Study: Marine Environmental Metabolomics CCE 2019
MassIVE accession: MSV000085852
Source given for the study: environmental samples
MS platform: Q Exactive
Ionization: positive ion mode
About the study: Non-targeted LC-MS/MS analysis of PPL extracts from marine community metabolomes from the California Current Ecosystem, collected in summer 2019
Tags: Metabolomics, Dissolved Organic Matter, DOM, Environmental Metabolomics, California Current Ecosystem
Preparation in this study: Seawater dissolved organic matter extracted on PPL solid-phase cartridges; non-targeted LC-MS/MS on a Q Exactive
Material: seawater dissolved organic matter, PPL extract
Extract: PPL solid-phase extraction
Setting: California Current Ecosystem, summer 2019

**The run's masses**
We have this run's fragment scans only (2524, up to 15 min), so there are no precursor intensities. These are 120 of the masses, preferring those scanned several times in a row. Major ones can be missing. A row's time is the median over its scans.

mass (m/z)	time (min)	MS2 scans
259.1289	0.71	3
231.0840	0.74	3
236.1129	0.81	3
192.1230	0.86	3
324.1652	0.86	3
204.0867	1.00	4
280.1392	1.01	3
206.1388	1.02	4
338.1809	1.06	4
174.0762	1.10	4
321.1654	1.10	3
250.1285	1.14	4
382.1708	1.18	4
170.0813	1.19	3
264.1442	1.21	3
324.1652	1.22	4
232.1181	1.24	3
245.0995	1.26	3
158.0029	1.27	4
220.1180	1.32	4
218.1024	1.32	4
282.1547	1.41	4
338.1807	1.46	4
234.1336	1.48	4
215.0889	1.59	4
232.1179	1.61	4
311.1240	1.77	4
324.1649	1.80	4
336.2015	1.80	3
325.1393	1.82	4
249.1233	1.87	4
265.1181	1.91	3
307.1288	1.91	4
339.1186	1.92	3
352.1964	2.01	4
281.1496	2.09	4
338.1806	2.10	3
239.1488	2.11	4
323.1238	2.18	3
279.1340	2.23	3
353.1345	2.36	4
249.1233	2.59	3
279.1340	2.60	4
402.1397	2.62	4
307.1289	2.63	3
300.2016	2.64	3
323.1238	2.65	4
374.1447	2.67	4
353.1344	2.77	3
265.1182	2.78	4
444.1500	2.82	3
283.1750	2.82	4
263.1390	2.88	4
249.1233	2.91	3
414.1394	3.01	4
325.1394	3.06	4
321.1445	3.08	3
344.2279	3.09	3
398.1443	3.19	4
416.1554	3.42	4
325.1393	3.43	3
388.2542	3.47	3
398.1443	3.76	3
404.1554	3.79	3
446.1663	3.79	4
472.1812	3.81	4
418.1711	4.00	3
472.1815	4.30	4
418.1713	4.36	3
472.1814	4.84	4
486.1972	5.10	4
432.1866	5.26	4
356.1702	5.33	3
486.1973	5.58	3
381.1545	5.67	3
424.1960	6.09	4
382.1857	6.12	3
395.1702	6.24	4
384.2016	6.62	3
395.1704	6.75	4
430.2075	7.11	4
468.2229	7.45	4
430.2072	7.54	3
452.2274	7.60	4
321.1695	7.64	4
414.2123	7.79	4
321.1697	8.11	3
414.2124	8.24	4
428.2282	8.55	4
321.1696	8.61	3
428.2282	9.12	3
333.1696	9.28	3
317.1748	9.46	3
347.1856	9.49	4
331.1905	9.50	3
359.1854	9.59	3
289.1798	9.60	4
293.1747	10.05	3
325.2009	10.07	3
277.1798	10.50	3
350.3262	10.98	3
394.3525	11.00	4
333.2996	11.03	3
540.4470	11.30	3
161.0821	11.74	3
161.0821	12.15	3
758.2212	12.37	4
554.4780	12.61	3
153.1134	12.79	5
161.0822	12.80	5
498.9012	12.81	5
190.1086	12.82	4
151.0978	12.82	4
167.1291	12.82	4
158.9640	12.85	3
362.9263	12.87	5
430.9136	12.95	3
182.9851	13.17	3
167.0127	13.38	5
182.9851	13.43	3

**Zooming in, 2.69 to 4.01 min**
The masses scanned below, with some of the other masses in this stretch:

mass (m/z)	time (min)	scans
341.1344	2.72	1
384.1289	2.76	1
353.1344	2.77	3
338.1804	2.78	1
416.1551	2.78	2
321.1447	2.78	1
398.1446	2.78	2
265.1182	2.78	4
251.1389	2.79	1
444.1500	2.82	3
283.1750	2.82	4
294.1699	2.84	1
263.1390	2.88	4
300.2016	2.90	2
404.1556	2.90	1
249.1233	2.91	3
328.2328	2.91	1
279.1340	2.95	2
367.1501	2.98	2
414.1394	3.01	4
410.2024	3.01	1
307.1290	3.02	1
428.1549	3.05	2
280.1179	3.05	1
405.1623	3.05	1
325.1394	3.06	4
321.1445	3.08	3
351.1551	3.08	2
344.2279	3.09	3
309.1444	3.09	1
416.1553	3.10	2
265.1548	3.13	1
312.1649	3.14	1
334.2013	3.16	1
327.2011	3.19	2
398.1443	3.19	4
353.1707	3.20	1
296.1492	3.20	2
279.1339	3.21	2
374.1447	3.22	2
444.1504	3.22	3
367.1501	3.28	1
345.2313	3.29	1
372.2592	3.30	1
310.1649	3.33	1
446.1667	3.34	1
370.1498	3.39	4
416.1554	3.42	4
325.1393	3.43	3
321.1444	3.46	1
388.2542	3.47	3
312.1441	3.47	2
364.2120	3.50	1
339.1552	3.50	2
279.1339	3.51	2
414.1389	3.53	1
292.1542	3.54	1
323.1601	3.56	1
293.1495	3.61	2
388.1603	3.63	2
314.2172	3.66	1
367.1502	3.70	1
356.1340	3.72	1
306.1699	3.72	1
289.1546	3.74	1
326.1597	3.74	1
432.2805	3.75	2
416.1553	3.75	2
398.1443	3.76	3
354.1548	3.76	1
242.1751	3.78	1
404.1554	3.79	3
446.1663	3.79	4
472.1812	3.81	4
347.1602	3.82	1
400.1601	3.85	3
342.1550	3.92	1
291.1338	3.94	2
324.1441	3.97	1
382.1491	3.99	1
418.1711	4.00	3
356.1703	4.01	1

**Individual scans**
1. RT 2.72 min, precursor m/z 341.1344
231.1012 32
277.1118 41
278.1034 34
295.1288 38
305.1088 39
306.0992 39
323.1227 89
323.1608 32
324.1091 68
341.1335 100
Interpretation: Ion formula C15H21N2O7+; adduct and structure open. This ion alone may not settle the call. Confidence 0.94.
Fragment ions: 278.1034: C14H16NO5+ (CH5NO2 lost); 295.1288: C14H19N2O5+ (CH2O2 lost); 306.0992: C15H16NO6+ (H2O + NH3 lost); 324.1091: C15H18NO7+ (NH3 lost); 341.1335: precursor

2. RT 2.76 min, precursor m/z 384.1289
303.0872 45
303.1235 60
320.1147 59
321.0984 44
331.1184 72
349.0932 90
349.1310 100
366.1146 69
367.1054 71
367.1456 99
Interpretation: Ion formula probably C17H22NO9+. Confidence 0.85.
Fragment ions: 303.0872: C16H15O6+; 320.1147: C16H18NO6+ (CH2O2 + H2O lost); 321.0984: C16H17O7+ (CH5NO2 lost); 349.0932: C17H17O8+ (H2O + NH3 lost)

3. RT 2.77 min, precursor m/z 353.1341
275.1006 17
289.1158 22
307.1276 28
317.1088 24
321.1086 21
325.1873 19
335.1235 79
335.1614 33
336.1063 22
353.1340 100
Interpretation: Ion formula probably C16H21N2O7+.

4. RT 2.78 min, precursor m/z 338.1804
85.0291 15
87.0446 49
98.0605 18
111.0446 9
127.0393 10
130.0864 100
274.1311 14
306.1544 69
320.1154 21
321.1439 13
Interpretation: Precursor loses CH4O to 306.1544. Fragments with one fitting formula: 130.0864 C6H12NO2+, 127.0393 C6H7O3+, 111.0446 C6H7O2+, 98.0605 C5H8NO+, 87.0446 C4H7O2+, 85.0291 C4H5O2+.

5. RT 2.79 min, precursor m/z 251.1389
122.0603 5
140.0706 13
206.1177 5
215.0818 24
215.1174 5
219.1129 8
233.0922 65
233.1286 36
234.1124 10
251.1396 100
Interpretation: Likely formula C13H18N2O3 ([M+H]+, ion C13H19N2O3+).

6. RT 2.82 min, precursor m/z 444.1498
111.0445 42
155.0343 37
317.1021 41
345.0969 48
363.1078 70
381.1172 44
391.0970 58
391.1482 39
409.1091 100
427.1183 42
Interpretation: Ion formula C19H26NO11+; adduct and structure open. Confidence 1.00.
Fragment ions: 111.0445: C6H7O2+; 155.0343: C7H7O4+; 317.1021: C17H17O6+; 345.0969: C18H17O7+; 363.1078: C18H19O8+; 391.1482: C16H25NO10+•

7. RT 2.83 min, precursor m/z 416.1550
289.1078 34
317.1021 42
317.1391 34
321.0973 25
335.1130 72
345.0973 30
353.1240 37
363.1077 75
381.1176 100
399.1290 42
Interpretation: Likely formula C18H22O10 ([M+NH4]+, ion C18H26NO10+). Confidence 0.97.
Fragment ions: 289.1078: C16H17O5+; 317.1021: C17H17O6+; 321.0973: C16H17O7+; 335.1130: C17H19O7+; 345.0973: C18H17O7+; 353.1240: C17H21O8+ (CH5NO2 lost); 363.1077: C18H19O8+ (2 H2O + NH3 lost); 399.1290: C18H23O10+ (NH3 lost)

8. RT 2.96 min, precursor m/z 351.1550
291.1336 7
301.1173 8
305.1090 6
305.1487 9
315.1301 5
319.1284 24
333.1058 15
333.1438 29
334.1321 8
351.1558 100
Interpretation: Ion formula probably C17H23N2O6+.

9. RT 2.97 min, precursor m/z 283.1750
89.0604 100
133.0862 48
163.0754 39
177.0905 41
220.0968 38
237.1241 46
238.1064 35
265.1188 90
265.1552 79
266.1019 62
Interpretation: Fragments with one fitting formula: 133.0862 C6H13O3+, 89.0604 C4H9O2+.

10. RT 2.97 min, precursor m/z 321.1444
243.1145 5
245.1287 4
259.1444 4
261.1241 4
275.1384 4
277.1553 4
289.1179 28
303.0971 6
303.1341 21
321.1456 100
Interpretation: Ion formula C16H21N2O5+; adduct and structure open. Confidence 0.96.
Fragment ions: 243.1145: C14H15N2O2+ (C2H6O3 lost); 245.1287: C14H17N2O2+ (C2H4O3 lost); 259.1444: C15H19N2O2+ (CH2O3 lost); 261.1241: C14H17N2O3+ (C2H4O2 lost); 277.1553: C15H21N2O3+ (CO2 lost); 303.1341: C16H19N2O4+ (H2O lost); 321.1456: precursor

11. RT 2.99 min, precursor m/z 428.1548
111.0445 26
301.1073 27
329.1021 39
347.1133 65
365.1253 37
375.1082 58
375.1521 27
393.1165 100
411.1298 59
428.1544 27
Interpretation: Likely formula C19H22O10 ([M+NH4]+, ion C19H26NO10+). Confidence 0.87.
Fragment ions: 111.0445: C6H7O2+; 301.1073: C17H17O5+; 329.1021: C18H17O6+; 347.1133: C18H19O7+; 365.1253: C18H21O8+ (CH5NO2 lost); 375.1082: C19H19O8+ (2 H2O + NH3 lost); 411.1298: C19H23O10+ (NH3 lost); 428.1544: precursor

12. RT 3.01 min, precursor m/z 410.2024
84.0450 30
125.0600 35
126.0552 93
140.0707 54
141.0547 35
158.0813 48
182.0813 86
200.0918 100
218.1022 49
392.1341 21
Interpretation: Formula candidates: C17H32NO10+ 0.76. If C17H32NO10+: fragments: 218.1022 C9H16NO5+, 200.0918 C9H14NO4+, 182.0813 C9H12NO3+, 158.0813 C7H12NO3+, 141.0547 C7H9O3+, 125.0600 C7H9O2+.

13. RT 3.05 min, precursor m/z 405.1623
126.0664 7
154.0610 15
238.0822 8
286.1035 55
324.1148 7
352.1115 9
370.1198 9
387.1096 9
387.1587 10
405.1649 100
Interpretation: Fragments with one fitting formula: 126.0664 C5H8N3O+.

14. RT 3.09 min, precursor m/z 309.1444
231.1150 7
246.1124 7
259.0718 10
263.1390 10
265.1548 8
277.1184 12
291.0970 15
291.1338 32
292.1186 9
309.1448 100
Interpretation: Ion formula probably C15H21N2O5+. Confidence 0.89.
Fragment ions: 246.1124: C14H16NO3+ (CH5NO2 lost); 263.1390: C14H19N2O3+ (CH2O2 lost); 265.1548: C14H21N2O3+ (CO2 lost); 277.1184: C14H17N2O4+ (CH4O lost); 292.1186: C15H18NO5+ (NH3 lost); 309.1448: precursor

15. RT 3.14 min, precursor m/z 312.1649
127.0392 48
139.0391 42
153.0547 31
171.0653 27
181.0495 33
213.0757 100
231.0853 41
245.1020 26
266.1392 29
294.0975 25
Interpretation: Ion formula probably C12H26NO8+. Confidence 0.64.
Fragment ions: 127.0392: C6H7O3+; 139.0391: C7H7O3+; 153.0547: C8H9O3+; 171.0653: C8H11O4+; 181.0495: C9H9O4+; 213.0757: C10H13O5+; 245.1020: C11H17O6+

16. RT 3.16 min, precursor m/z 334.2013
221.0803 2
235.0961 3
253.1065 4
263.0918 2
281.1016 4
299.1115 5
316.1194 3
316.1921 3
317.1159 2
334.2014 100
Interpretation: Ion formula probably C19H28NO4+.

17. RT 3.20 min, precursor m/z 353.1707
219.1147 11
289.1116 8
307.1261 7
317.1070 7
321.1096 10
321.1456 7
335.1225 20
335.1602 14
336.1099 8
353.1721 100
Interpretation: Precursor loses H2O to 335.1602, CH4O to 321.1456.

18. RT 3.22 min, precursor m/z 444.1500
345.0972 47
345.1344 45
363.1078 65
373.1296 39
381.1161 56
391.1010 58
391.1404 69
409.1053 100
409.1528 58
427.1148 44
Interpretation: Likely formula C19H22O11 ([M+NH4]+, ion C19H26NO11+). Confidence 0.96.
Fragment ions: 345.0972: C18H17O7+; 363.1078: C18H19O8+

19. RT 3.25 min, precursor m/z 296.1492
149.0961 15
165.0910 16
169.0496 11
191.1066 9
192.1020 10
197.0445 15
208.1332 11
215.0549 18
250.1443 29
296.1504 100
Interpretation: Likely formula C15H21NO5 ([M+H]+, ion C15H22NO5+). Confidence 0.88.
Fragment ions: 149.0961: C10H13O+; 165.0910: C10H13O2+; 169.0496: C8H9O4+; 191.1066: C12H15O2+; 192.1020: C11H14NO2+; 197.0445: C9H9O5+ (C6H13N lost); 208.1332: C12H18NO2+ (C3H4O3 lost); 250.1443: C14H20NO3+ (CH2O2 lost); 296.1504: precursor

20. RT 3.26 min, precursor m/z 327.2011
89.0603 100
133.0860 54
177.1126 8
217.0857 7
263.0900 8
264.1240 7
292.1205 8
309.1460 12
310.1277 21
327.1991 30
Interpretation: [M+H]+ of C14H30O8; a weak lead is heptaethylene glycol, OCCOCCOCCOCCOCCOCCOCCO or something close to it. Confidence 0.69.
Fragment ions: 89.0603: C4H9O2+; 133.0860: C6H13O3+; 177.1126: C8H17O4+; 327.1991: precursor
Possible structures for C14H30O8 [M+H]+ (probability): 0.14 heptaethylene glycol, OCCOCCOCCOCCOCCOCCOCCO; 0.86 not listed

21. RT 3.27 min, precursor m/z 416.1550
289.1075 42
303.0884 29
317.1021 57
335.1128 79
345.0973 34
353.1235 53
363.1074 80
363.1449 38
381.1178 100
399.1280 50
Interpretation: Likely formula C18H22O10 ([M+NH4]+, ion C18H26NO10+). Confidence 0.97.
Fragment ions: 289.1075: C16H17O5+; 317.1021: C17H17O6+; 335.1128: C17H19O7+; 345.0973: C18H17O7+; 353.1235: C17H21O8+ (CH5NO2 lost); 363.1074: C18H19O8+ (2 H2O + NH3 lost)

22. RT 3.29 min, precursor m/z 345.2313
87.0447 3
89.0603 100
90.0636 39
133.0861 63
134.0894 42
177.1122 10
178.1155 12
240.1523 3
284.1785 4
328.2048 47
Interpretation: Likely heptaethylene glycol, OCCOCCOCCOCCOCCOCCOCCO (C14H30O8, [M+NH4]+). What was isolated is the M+1 isotope of that ion. Confidence 0.89.

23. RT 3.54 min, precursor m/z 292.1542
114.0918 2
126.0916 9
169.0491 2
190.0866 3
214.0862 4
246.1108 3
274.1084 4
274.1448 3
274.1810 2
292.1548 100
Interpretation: Ion formula C16H22NO4+; adduct and structure open. Confidence 0.99.
Fragment ions: 114.0918: C6H12NO+; 126.0916: C7H12NO+; 169.0491: C8H9O4+; 190.0866: C11H12NO2+; 214.0862: C13H12NO2+; 274.1448: C16H20NO3+ (H2O lost); 292.1548: precursor

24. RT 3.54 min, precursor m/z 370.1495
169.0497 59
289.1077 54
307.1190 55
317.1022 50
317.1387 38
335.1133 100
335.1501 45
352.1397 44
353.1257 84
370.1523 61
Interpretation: Ion formula C17H24NO8+; adduct and structure open. Confidence 1.00.
Fragment ions: 169.0497: C8H9O4+; 289.1077: C16H17O5+; 307.1190: C16H19O6+ (CH5NO2 lost); 317.1022: C17H17O6+ (2 H2O + NH3 lost); 335.1133: C17H19O7+ (H2O + NH3 lost); 352.1397: C17H22NO7+ (H2O lost); 370.1523: precursor

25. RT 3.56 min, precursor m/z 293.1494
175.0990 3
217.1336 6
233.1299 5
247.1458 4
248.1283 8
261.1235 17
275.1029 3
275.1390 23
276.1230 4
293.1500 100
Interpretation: Ion formula C15H21N2O4+; adduct and structure open. Confidence 0.99.
Fragment ions: 175.0990: C11H13NO+•; 217.1336: C13H17N2O+ (C2H4O3 lost); 233.1299: C13H17N2O2+ (C2H4O2 lost); 247.1458: C14H19N2O2+ (CH2O2 lost); 248.1283: C14H18NO3+ (CH3NO lost); 261.1235: C14H17N2O3+ (CH4O lost); 275.1390: C15H19N2O3+ (H2O lost); 276.1230: C15H18NO4+ (NH3 lost); 293.1500: precursor

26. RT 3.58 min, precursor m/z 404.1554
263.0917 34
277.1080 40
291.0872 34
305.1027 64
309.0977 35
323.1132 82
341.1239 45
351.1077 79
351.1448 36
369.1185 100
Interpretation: Likely formula C17H22O10 ([M+NH4]+, ion C17H26NO10+). Confidence 0.94.
Fragment ions: 263.0917: C14H15O5+; 277.1080: C15H17O5+; 291.0872: C15H15O6+; 305.1027: C16H17O6+; 309.0977: C15H17O7+; 323.1132: C16H19O7+; 341.1239: C16H21O8+ (CH5NO2 lost); 351.1077: C17H19O8+ (2 H2O + NH3 lost); 369.1185: C17H21O9+ (H2O + NH3 lost)

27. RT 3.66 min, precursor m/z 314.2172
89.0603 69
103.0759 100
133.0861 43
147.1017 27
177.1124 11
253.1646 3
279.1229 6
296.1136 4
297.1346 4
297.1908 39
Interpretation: Likely formula C13H28O7 ([M+NH4]+, ion C13H32NO7+). Confidence 1.00.
Fragment ions: 89.0603: C4H9O2+; 103.0759: C5H11O2+; 133.0861: C6H13O3+; 147.1017: C7H15O3+; 297.1908: C13H29O7+ (NH3 lost)
Possible structures for C13H28O7 [M+NH4]+ (probability): 0.46 hexaethylene glycol monomethyl ether, COCCOCCOCCOCCOCCOCCO; 0.54 not listed

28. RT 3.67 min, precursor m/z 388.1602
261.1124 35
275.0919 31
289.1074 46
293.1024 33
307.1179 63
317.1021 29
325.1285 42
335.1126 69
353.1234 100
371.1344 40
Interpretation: Likely formula C17H22O9 ([M+NH4]+, ion C17H26NO9+). Confidence 0.97.
Fragment ions: 261.1124: C15H17O4+; 275.0919: C15H15O5+; 289.1074: C16H17O5+; 293.1024: C15H17O6+; 307.1179: C16H19O6+; 317.1021: C17H17O6+; 325.1285: C16H21O7+ (CH5NO2 lost); 335.1126: C17H19O7+ (2 H2O + NH3 lost); 353.1234: C17H21O8+ (H2O + NH3 lost); 371.1344: C17H23O9+ (NH3 lost)

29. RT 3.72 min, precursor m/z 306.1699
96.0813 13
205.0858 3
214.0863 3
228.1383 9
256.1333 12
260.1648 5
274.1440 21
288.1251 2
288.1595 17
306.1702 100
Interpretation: Likely formula C17H23NO4 ([M+H]+, ion C17H24NO4+). Confidence 0.89.
Fragment ions: 96.0813: C6H10N+; 205.0858: C12H13O3+; 228.1383: C15H18NO+ (C2H6O3 lost); 256.1333: C16H18NO2+; 260.1648: C16H22NO2+ (CH2O2 lost); 274.1440: C16H20NO3+ (CH4O lost); 288.1595: C17H22NO3+ (H2O lost); 306.1702: precursor

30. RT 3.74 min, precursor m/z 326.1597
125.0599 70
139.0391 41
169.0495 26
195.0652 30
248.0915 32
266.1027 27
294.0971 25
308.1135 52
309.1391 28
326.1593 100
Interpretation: Ion formula C16H24NO6+; adduct and structure open. Confidence 1.00.
Fragment ions: 125.0599: C7H9O2+; 139.0391: C7H7O3+; 169.0495: C8H9O4+; 195.0652: C10H11O4+; 266.1027: C13H16NO5+ (C3H8O lost); 326.1593: precursor

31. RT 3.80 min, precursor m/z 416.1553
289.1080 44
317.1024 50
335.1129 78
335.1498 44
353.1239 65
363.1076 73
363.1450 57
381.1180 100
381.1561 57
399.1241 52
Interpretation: Likely formula C18H22O10 ([M+NH4]+, ion C18H26NO10+). Confidence 0.97.
Fragment ions: 289.1080: C16H17O5+; 317.1024: C17H17O6+; 335.1129: C17H19O7+; 353.1239: C17H21O8+ (CH5NO2 lost); 363.1076: C18H19O8+ (2 H2O + NH3 lost); 381.1180: C18H21O9+ (H2O + NH3 lost)

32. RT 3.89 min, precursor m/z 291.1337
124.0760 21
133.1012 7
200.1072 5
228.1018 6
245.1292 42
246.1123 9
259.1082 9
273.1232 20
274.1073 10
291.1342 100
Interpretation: Ion formula C15H19N2O4+; adduct and structure open. Confidence 1.00.
Fragment ions: 124.0760: C7H10NO+; 133.1012: C10H13+; 200.1072: C13H14NO+ (C2H5NO3 lost); 228.1018: C14H14NO2+ (CH5NO2 lost); 245.1292: C14H17N2O2+ (CH2O2 lost); 246.1123: C14H16NO3+ (CH3NO lost); 259.1082: C14H15N2O3+ (CH4O lost); 274.1073: C15H16NO4+ (NH3 lost); 291.1342: precursor

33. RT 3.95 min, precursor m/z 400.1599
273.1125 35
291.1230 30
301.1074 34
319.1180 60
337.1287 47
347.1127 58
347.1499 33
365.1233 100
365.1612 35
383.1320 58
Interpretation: Likely formula C18H22O9 ([M+NH4]+, ion C18H26NO9+). Confidence 0.98.
Fragment ions: 273.1125: C16H17O4+; 291.1230: C16H19O5+; 301.1074: C17H17O5+; 319.1180: C17H19O6+; 337.1287: C17H21O7+ (CH5NO2 lost); 347.1127: C18H19O7+ (2 H2O + NH3 lost); 365.1233: C18H21O8+ (H2O + NH3 lost)

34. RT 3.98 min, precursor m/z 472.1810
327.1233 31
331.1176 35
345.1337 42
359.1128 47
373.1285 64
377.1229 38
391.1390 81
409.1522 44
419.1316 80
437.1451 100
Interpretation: Likely formula C21H26O11 ([M+NH4]+, ion C21H30NO11+). Confidence 0.96.
Fragment ions: 327.1233: C19H19O5+; 331.1176: C18H19O6+; 345.1337: C19H21O6+; 359.1128: C19H19O7+; 373.1285: C20H21O7+; 391.1390: C20H23O8+; 437.1451: C21H25O10+ (H2O + NH3 lost)

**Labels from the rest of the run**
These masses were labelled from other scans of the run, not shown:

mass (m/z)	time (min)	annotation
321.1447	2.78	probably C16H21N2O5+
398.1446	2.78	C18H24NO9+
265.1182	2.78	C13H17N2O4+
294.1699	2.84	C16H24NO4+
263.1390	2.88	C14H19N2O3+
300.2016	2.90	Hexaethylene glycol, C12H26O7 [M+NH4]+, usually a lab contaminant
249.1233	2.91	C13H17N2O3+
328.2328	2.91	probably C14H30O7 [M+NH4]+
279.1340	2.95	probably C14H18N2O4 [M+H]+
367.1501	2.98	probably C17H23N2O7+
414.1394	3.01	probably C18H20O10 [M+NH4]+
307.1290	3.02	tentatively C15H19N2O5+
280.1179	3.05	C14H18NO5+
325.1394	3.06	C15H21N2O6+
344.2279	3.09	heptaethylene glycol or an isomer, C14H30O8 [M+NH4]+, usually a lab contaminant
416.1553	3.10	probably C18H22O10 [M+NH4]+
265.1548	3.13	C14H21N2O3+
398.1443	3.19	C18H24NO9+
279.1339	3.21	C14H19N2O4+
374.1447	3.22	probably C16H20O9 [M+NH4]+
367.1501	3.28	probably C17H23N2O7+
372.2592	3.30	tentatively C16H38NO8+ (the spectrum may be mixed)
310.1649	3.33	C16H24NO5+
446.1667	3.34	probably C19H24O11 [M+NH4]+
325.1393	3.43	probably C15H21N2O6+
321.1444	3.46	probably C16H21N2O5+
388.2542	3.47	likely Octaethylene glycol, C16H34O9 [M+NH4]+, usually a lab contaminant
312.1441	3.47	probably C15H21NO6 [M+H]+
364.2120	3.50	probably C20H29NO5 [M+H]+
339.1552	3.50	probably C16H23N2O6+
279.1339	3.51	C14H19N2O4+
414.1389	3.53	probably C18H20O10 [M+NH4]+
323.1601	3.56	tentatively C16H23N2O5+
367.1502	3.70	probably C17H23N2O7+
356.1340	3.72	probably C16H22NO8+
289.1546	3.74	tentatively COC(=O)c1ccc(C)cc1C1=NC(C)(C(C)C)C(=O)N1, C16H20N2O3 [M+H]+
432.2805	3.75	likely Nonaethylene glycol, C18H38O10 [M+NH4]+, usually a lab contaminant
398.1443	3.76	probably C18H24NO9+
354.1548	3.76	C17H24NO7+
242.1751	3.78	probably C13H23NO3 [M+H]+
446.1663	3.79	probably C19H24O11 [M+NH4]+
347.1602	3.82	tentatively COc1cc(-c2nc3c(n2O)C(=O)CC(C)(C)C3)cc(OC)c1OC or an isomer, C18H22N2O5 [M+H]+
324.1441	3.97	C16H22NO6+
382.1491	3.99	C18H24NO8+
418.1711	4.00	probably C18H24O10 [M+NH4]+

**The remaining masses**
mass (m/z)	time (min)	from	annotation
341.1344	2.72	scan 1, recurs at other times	probably C15H21N2O7+ (perhaps background, or a peak's tail)
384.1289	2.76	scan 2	tentatively C17H22NO9+
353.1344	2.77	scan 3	tentatively C16H21N2O7+
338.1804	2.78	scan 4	unlabelled
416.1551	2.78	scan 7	probably C18H22O10 [M+NH4]+
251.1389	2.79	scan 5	probably C13H18N2O3 [M+H]+
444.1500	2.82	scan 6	C19H26NO11+
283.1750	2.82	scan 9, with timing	probably [M+H]+ of the molecule that gives 300.2016 (Hexaethylene glycol), usually a lab contaminant
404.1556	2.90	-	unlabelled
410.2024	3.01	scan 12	unlabelled
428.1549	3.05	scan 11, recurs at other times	probably C19H22O10 [M+NH4]+ (perhaps background, or a peak's tail)
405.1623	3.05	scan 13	unlabelled
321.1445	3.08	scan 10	C16H21N2O5+
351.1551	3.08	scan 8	tentatively C17H23N2O6+
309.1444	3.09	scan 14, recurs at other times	tentatively C15H21N2O5+ (perhaps background, or a peak's tail)
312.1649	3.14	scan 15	tentatively C12H26NO8+
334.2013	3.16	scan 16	tentatively C19H28NO4+
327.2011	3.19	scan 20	tentatively heptaethylene glycol or an isomer, C14H30O8 [M+H]+, usually a lab contaminant
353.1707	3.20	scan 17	unlabelled
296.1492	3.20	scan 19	probably C15H21NO5 [M+H]+
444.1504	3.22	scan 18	probably C19H22O11 [M+NH4]+
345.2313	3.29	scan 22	perhaps an isotope peak of C14H34NO8+
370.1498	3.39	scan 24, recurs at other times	C17H24NO8+ (perhaps background, or a peak's tail)
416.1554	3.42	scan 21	probably C18H22O10 [M+NH4]+
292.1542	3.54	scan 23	C16H22NO4+
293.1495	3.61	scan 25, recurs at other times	C15H21N2O4+ (perhaps background, or a peak's tail)
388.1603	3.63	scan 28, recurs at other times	probably C17H22O9 [M+NH4]+ (perhaps background, or a peak's tail)
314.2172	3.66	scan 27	probably C13H28O7 [M+NH4]+
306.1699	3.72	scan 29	probably C17H23NO4 [M+H]+
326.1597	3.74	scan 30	C16H24NO6+
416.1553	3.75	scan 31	probably C18H22O10 [M+NH4]+
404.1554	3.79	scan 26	probably C17H22O10 [M+NH4]+
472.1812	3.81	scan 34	probably C21H26O11 [M+NH4]+
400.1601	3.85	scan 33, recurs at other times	probably C18H22O9 [M+NH4]+ (perhaps background, or a peak's tail)
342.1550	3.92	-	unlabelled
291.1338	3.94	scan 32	C15H19N2O4+
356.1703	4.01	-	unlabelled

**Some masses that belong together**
- At 2.90 min, 2 masses probably come from one molecule, Hexaethylene glycol (C12H26O7), usually a lab contaminant: 300.2016 [M+NH4]+ and 283.1750 [M+H]+.